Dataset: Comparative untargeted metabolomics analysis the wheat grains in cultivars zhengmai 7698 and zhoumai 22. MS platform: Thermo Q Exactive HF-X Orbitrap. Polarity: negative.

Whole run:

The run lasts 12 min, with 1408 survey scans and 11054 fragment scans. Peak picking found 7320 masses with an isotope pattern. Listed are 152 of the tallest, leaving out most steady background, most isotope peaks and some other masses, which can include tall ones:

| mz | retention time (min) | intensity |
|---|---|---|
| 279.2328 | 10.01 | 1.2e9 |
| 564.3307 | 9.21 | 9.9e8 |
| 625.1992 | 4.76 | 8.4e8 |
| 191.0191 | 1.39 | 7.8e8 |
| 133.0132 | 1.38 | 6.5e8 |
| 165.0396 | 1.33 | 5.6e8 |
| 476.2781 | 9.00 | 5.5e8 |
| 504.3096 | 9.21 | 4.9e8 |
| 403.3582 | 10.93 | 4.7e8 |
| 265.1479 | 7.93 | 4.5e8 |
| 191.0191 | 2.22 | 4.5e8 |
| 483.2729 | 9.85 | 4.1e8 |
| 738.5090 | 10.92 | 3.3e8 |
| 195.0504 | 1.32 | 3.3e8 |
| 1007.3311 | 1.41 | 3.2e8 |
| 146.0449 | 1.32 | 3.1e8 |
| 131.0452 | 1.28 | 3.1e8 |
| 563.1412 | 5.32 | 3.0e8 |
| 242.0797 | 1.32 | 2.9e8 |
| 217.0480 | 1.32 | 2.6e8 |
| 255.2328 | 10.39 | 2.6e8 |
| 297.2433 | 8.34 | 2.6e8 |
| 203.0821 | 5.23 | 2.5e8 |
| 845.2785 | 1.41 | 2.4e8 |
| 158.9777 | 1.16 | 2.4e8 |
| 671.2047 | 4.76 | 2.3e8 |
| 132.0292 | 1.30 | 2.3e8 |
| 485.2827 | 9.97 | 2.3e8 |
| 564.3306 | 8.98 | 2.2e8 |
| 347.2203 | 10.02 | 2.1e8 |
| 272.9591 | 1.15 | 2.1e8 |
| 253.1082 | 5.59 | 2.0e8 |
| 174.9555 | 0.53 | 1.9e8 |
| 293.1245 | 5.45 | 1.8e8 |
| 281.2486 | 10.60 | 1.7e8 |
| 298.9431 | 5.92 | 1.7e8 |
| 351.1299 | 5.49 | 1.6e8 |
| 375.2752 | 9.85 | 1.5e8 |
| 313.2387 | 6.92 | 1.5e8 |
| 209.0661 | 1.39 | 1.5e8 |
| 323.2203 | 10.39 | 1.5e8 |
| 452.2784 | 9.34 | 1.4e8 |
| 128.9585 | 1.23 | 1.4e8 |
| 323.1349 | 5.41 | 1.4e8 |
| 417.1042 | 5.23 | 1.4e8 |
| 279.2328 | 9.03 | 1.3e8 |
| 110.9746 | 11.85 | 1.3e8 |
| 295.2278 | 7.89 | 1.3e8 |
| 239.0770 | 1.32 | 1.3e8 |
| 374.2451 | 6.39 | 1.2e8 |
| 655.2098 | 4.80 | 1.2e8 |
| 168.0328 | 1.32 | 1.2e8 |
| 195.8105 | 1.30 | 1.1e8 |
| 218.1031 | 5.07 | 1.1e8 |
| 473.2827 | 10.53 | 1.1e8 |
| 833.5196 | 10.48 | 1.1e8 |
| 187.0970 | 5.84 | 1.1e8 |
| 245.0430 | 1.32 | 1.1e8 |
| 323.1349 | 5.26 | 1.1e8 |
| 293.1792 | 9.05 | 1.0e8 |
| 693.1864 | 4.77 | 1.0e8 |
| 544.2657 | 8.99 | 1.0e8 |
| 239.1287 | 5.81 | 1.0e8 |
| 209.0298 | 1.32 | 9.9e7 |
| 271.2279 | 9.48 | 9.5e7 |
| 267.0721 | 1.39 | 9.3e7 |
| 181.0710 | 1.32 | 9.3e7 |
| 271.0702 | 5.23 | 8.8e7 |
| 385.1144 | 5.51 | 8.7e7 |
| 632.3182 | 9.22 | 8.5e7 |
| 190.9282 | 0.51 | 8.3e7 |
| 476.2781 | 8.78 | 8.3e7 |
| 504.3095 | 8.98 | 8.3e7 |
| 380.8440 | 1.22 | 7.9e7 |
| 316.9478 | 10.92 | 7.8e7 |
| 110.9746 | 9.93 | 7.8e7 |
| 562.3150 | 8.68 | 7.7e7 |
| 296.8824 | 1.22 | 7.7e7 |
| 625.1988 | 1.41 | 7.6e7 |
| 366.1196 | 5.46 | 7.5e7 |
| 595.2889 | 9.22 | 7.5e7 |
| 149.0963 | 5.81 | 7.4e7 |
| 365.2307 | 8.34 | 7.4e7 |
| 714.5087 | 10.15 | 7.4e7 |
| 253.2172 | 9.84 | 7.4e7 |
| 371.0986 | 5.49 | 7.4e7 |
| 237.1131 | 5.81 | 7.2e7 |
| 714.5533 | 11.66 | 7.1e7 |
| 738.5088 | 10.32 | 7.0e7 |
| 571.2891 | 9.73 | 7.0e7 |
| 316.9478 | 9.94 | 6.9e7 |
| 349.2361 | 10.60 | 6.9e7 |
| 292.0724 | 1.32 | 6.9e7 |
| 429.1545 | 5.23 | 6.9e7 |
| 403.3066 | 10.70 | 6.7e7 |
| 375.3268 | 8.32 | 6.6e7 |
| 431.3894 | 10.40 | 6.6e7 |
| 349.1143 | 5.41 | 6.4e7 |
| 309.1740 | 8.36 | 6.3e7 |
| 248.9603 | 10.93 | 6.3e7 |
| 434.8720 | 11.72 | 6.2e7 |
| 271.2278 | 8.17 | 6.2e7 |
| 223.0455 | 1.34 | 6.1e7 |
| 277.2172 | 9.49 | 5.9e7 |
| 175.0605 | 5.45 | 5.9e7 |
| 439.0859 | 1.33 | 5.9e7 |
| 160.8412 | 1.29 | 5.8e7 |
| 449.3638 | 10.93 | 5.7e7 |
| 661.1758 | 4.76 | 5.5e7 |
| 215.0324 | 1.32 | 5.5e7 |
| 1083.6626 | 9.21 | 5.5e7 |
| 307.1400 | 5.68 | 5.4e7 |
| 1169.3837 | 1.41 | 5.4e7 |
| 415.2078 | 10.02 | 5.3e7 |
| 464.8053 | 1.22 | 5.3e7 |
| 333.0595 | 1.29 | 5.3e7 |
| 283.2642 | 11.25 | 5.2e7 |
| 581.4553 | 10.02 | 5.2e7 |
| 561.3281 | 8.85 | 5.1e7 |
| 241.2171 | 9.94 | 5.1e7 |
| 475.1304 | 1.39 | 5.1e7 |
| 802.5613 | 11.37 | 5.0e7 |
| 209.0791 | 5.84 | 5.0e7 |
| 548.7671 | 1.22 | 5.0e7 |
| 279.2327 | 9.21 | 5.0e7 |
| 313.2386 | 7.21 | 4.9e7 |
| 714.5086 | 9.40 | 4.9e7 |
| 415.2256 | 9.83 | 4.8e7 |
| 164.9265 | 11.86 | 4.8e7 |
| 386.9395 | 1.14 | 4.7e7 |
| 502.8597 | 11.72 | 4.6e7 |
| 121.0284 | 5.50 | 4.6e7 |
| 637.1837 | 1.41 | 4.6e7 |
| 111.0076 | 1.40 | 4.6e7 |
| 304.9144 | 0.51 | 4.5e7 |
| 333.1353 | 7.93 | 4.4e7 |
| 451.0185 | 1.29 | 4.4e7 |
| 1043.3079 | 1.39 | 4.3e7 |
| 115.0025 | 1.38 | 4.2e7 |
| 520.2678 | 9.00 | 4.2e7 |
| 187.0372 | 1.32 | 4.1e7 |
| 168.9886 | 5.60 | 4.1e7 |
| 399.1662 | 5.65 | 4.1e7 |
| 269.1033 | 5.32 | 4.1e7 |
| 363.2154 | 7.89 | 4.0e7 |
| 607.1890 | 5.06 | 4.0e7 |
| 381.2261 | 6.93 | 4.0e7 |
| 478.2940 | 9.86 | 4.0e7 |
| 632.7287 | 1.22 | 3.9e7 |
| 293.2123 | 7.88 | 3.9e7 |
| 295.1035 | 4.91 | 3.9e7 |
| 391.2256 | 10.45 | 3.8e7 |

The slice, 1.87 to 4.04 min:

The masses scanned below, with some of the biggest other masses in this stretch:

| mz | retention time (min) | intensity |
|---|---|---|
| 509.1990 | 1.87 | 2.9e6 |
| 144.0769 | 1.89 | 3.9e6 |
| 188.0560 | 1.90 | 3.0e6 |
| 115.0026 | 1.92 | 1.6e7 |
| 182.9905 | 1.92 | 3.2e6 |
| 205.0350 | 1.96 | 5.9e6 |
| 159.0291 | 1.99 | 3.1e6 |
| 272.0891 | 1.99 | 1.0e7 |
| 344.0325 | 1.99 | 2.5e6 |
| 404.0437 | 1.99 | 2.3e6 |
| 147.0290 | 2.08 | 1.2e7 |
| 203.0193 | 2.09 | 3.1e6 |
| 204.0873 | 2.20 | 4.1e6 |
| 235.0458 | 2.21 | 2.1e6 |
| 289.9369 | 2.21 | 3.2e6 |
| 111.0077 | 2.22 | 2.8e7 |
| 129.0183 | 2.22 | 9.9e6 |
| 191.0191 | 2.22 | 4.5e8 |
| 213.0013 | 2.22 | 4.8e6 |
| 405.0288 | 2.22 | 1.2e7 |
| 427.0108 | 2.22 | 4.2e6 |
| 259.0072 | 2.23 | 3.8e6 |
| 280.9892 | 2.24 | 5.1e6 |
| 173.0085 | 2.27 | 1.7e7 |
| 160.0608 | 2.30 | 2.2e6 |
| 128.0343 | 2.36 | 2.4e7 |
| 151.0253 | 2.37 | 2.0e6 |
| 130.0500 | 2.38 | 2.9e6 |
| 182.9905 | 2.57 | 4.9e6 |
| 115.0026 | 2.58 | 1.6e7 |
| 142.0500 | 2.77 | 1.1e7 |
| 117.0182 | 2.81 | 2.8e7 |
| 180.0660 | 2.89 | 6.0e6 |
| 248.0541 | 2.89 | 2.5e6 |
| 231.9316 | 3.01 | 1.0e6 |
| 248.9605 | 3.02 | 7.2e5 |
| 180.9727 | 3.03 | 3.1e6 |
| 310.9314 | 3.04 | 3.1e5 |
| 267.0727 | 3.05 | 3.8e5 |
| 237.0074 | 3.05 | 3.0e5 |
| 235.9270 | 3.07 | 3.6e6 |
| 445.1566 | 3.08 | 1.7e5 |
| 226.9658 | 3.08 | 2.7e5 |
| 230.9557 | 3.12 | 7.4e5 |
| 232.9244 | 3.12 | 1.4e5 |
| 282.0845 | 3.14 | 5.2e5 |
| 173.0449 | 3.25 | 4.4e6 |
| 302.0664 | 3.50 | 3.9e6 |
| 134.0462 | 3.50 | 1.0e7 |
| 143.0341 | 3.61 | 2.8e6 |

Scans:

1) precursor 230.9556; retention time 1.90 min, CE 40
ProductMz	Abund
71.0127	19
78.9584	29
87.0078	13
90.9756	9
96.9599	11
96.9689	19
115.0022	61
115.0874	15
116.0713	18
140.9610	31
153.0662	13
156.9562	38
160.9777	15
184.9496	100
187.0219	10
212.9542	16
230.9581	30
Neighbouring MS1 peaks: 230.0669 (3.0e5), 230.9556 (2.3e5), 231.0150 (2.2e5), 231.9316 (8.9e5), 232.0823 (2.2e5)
Mass differences fit CH2O2 to 184.9496. Formula: undetermined. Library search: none. The spectrum may be mixed.

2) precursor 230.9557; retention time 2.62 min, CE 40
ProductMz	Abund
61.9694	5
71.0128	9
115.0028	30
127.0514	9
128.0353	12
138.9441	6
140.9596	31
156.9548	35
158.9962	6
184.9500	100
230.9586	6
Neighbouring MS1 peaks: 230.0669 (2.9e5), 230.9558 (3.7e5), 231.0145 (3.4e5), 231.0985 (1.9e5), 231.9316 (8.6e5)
Mass differences fit CH2O2 to 184.9500, C2H2O3 to 156.9548. Formula: undetermined. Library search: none. The spectrum may be mixed.

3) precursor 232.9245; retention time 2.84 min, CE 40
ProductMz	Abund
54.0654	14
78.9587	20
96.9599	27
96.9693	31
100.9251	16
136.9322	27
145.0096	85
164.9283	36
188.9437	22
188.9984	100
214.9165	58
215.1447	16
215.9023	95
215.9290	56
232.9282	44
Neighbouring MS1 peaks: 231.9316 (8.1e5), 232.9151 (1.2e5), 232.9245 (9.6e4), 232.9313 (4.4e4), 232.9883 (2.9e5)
Likely inorganic or metal-containing ion. The spectrum may be mixed.

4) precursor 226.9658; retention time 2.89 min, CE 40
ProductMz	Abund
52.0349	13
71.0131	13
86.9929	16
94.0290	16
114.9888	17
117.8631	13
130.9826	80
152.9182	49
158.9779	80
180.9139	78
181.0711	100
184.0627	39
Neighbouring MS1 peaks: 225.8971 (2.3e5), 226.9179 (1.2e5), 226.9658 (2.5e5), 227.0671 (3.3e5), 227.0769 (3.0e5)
Likely inorganic or metal-containing ion. A better scan would help confirm this. The spectrum may be mixed.

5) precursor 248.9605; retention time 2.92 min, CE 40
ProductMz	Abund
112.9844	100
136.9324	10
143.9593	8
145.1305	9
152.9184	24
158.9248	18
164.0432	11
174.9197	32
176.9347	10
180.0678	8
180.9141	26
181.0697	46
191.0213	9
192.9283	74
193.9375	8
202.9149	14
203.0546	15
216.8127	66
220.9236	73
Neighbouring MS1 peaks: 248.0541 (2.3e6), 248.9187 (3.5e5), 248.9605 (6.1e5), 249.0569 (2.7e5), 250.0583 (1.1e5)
Likely inorganic or metal-containing ion. The spectrum may be mixed.

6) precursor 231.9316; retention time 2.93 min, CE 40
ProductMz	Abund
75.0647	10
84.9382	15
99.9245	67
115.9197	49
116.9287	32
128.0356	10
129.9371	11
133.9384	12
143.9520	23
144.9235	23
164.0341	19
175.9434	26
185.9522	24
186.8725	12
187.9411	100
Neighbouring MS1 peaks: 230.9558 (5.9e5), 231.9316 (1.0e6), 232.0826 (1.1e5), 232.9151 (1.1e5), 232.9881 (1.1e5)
Likely inorganic or metal-containing ion.

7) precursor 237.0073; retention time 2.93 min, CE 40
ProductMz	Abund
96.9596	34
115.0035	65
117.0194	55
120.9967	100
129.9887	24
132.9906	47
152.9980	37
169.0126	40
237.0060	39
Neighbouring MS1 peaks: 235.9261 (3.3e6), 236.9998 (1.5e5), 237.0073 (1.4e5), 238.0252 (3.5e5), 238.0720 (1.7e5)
Ion formula C7H9O7S-; adduct and structure open. A better scan would help confirm this. The spectrum may be mixed.

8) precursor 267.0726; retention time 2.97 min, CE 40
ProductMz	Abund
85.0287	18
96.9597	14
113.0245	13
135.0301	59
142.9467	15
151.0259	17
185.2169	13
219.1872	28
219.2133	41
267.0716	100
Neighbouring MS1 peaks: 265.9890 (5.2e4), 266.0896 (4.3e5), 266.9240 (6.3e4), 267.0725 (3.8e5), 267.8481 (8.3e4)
Mass differences fit C5H8O4 to 135.0301. Formula: undetermined. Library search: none.

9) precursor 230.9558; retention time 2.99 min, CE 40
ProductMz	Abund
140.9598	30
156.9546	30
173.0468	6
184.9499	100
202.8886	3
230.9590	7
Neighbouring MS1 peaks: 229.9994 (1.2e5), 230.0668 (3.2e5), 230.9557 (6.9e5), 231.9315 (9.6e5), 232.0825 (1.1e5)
Likely inorganic or metal-containing ion.

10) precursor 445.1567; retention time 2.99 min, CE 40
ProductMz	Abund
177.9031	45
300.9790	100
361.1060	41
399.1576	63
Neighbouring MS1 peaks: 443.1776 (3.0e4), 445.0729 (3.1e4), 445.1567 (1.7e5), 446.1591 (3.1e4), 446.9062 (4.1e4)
Ion formula probably C16H29O14-. A better scan would help confirm this. Some main peaks are unassigned, so the spectrum may be mixed.

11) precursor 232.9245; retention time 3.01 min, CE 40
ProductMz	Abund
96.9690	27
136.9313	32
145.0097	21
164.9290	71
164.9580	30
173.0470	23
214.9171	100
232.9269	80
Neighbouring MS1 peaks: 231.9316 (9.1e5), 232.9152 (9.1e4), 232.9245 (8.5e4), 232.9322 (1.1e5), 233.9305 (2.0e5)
Likely inorganic or metal-containing ion. The spectrum may be mixed.

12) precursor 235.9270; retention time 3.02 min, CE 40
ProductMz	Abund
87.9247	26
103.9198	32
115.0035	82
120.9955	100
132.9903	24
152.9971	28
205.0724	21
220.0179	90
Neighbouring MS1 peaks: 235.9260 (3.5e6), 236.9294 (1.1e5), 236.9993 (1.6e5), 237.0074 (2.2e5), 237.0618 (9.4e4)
Likely inorganic or metal-containing ion. A better scan would help confirm this.

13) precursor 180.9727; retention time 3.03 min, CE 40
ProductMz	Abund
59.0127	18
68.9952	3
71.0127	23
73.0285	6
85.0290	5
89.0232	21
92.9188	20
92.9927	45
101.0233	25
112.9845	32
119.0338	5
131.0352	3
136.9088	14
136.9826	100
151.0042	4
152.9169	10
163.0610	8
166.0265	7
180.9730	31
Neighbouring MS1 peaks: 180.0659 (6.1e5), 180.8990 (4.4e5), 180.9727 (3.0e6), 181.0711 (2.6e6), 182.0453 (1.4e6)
Likely inorganic or metal-containing ion. The spectrum may be mixed.

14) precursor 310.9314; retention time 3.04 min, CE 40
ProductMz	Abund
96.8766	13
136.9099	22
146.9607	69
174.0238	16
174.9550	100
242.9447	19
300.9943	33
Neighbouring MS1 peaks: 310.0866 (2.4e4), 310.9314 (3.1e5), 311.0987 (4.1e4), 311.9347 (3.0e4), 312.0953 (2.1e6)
Likely inorganic or metal-containing ion.

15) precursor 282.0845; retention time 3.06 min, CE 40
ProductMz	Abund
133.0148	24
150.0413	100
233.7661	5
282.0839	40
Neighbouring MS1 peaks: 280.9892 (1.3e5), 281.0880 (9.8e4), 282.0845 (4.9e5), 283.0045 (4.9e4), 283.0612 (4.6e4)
Tentatively Guanosine, Nc1nc2c(ncn2C2OC(CO)C(O)C2O)c(=O)[nH]1 or a related isomer (C10H13N5O5, [M-H]-).
Peaks:
  150.0413 C5H4N5O-
  282.0839 C10H12N5O5- precursor
Ranked candidates for C10H13N5O5 [M-H]-:
  Guanosine, Nc1nc2c(ncn2C2OC(CO)C(O)C2O)c(=O)[nH]1 43%
  Crotonoside, Nc1nc(O)nc2c1ncn2C1OC(CO)C(O)C1O 6%
  Nc1c2ncn(C3OC(CO)C(O)C3O)c2nc[n+]1[O-] 4%
  Nc1nc2c(ncn2CC2OC(O)C(O)C2O)c(=O)[nH]1 4%
  not listed 43%

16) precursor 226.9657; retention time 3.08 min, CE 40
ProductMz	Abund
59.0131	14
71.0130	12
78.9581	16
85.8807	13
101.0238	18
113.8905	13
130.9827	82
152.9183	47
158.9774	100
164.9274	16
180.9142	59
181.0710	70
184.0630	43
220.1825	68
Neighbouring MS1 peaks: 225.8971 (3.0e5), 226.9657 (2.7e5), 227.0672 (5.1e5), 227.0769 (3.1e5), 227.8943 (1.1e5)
Likely inorganic or metal-containing ion. The spectrum may be mixed.

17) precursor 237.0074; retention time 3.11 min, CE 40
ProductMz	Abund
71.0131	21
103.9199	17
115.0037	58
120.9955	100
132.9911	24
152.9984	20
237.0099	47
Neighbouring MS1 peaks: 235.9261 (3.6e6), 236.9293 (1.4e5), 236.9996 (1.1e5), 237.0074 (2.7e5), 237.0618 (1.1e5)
Ion formula C7H9O7S-; adduct and structure open.
Peaks:
  71.0131 C3H3O2-
  115.0037 C4H3O4-
  120.9955 C3H5O3S-

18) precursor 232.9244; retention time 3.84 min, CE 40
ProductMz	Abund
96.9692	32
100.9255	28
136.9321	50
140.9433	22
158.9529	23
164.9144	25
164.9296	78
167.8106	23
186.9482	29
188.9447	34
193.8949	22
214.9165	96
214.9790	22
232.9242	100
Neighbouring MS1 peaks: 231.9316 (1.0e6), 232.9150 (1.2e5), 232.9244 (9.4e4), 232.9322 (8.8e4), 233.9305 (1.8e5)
Likely inorganic or metal-containing ion. The spectrum may be mixed.

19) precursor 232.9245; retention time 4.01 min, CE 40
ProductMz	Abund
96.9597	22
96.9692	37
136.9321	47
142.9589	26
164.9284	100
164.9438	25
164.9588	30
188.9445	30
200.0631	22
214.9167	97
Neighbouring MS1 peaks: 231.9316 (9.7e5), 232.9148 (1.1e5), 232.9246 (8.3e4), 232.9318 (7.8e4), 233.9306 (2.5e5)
Likely inorganic or metal-containing ion. The spectrum may be mixed.

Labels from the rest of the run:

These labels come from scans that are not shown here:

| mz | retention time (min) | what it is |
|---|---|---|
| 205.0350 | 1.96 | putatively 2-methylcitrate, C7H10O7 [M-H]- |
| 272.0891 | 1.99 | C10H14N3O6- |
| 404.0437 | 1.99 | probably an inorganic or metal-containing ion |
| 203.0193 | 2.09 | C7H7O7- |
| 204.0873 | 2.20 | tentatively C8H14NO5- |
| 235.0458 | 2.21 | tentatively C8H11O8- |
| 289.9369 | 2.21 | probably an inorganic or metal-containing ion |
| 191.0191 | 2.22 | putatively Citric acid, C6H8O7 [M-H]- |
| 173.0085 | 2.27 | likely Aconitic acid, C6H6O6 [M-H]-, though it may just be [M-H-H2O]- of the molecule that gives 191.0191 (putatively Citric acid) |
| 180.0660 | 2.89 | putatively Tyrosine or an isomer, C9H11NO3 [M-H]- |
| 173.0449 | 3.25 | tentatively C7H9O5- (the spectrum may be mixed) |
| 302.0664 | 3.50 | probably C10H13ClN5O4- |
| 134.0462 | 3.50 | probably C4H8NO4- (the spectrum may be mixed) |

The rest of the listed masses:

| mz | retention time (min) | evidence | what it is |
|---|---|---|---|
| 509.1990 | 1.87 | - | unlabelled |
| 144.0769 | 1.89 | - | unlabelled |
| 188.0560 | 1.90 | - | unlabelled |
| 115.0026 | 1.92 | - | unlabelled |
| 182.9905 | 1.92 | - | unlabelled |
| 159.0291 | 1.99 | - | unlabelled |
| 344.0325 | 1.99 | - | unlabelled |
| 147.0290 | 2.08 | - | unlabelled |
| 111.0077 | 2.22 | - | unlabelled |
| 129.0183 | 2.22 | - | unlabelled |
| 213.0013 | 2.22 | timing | probably [M+Na-2H]- of the molecule that gives 191.0191 (putatively Citric acid) |
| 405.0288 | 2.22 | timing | probably [2M+Na-2H]- of the molecule that gives 191.0191 (putatively Citric acid) |
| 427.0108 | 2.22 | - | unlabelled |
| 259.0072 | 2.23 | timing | probably [M-H+HCOONa]- of the molecule that gives 191.0191 (putatively Citric acid) |
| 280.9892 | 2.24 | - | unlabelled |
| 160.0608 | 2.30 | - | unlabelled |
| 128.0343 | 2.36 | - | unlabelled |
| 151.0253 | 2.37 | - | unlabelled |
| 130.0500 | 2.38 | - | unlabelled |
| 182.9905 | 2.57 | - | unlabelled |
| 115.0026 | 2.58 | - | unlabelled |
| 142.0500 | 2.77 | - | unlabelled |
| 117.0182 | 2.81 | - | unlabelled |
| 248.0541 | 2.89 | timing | probably [M-H+HCOONa]- of the molecule that gives 180.0660 (putatively Tyrosine or an isomer) |
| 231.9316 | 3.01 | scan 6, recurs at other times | probably an inorganic or metal-containing ion (perhaps background, or a peak's tail) |
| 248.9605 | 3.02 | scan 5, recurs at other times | probably an inorganic or metal-containing ion (perhaps background, or a peak's tail) |
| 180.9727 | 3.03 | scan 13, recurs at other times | probably an inorganic or metal-containing ion (perhaps background, or a peak's tail) |
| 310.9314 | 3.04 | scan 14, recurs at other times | probably an inorganic or metal-containing ion (perhaps background, or a peak's tail) |
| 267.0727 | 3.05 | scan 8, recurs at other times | unlabelled (perhaps background, or a peak's tail) |
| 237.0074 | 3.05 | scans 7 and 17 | probably C7H9O7S- (the spectrum may be mixed) |
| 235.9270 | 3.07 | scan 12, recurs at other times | probably an inorganic or metal-containing ion (perhaps background, or a peak's tail) |
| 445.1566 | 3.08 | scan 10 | tentatively C16H29O14- (the spectrum may be mixed) |
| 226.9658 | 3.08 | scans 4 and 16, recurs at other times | probably an inorganic or metal-containing ion (perhaps background, or a peak's tail) |
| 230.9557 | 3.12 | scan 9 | probably an inorganic or metal-containing ion |
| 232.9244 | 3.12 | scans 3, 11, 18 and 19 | probably an inorganic or metal-containing ion |
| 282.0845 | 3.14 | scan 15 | tentatively Guanosine or an isomer, C10H13N5O5 [M-H]- |
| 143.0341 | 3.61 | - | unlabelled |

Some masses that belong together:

- At 2.22 min, 4 masses probably come from one molecule, putatively Citric acid (C6H8O7): 191.0191 [M-H]-, 213.0013 [M+Na-2H]-, 259.0072 [M-H+HCOONa]- and 405.0288 [2M+Na-2H]-.
- At 2.89 min, 2 masses probably come from one molecule, putatively Tyrosine or an isomer (C9H11NO3): 180.0660 [M-H]- and 248.0541 [M-H+HCOONa]-.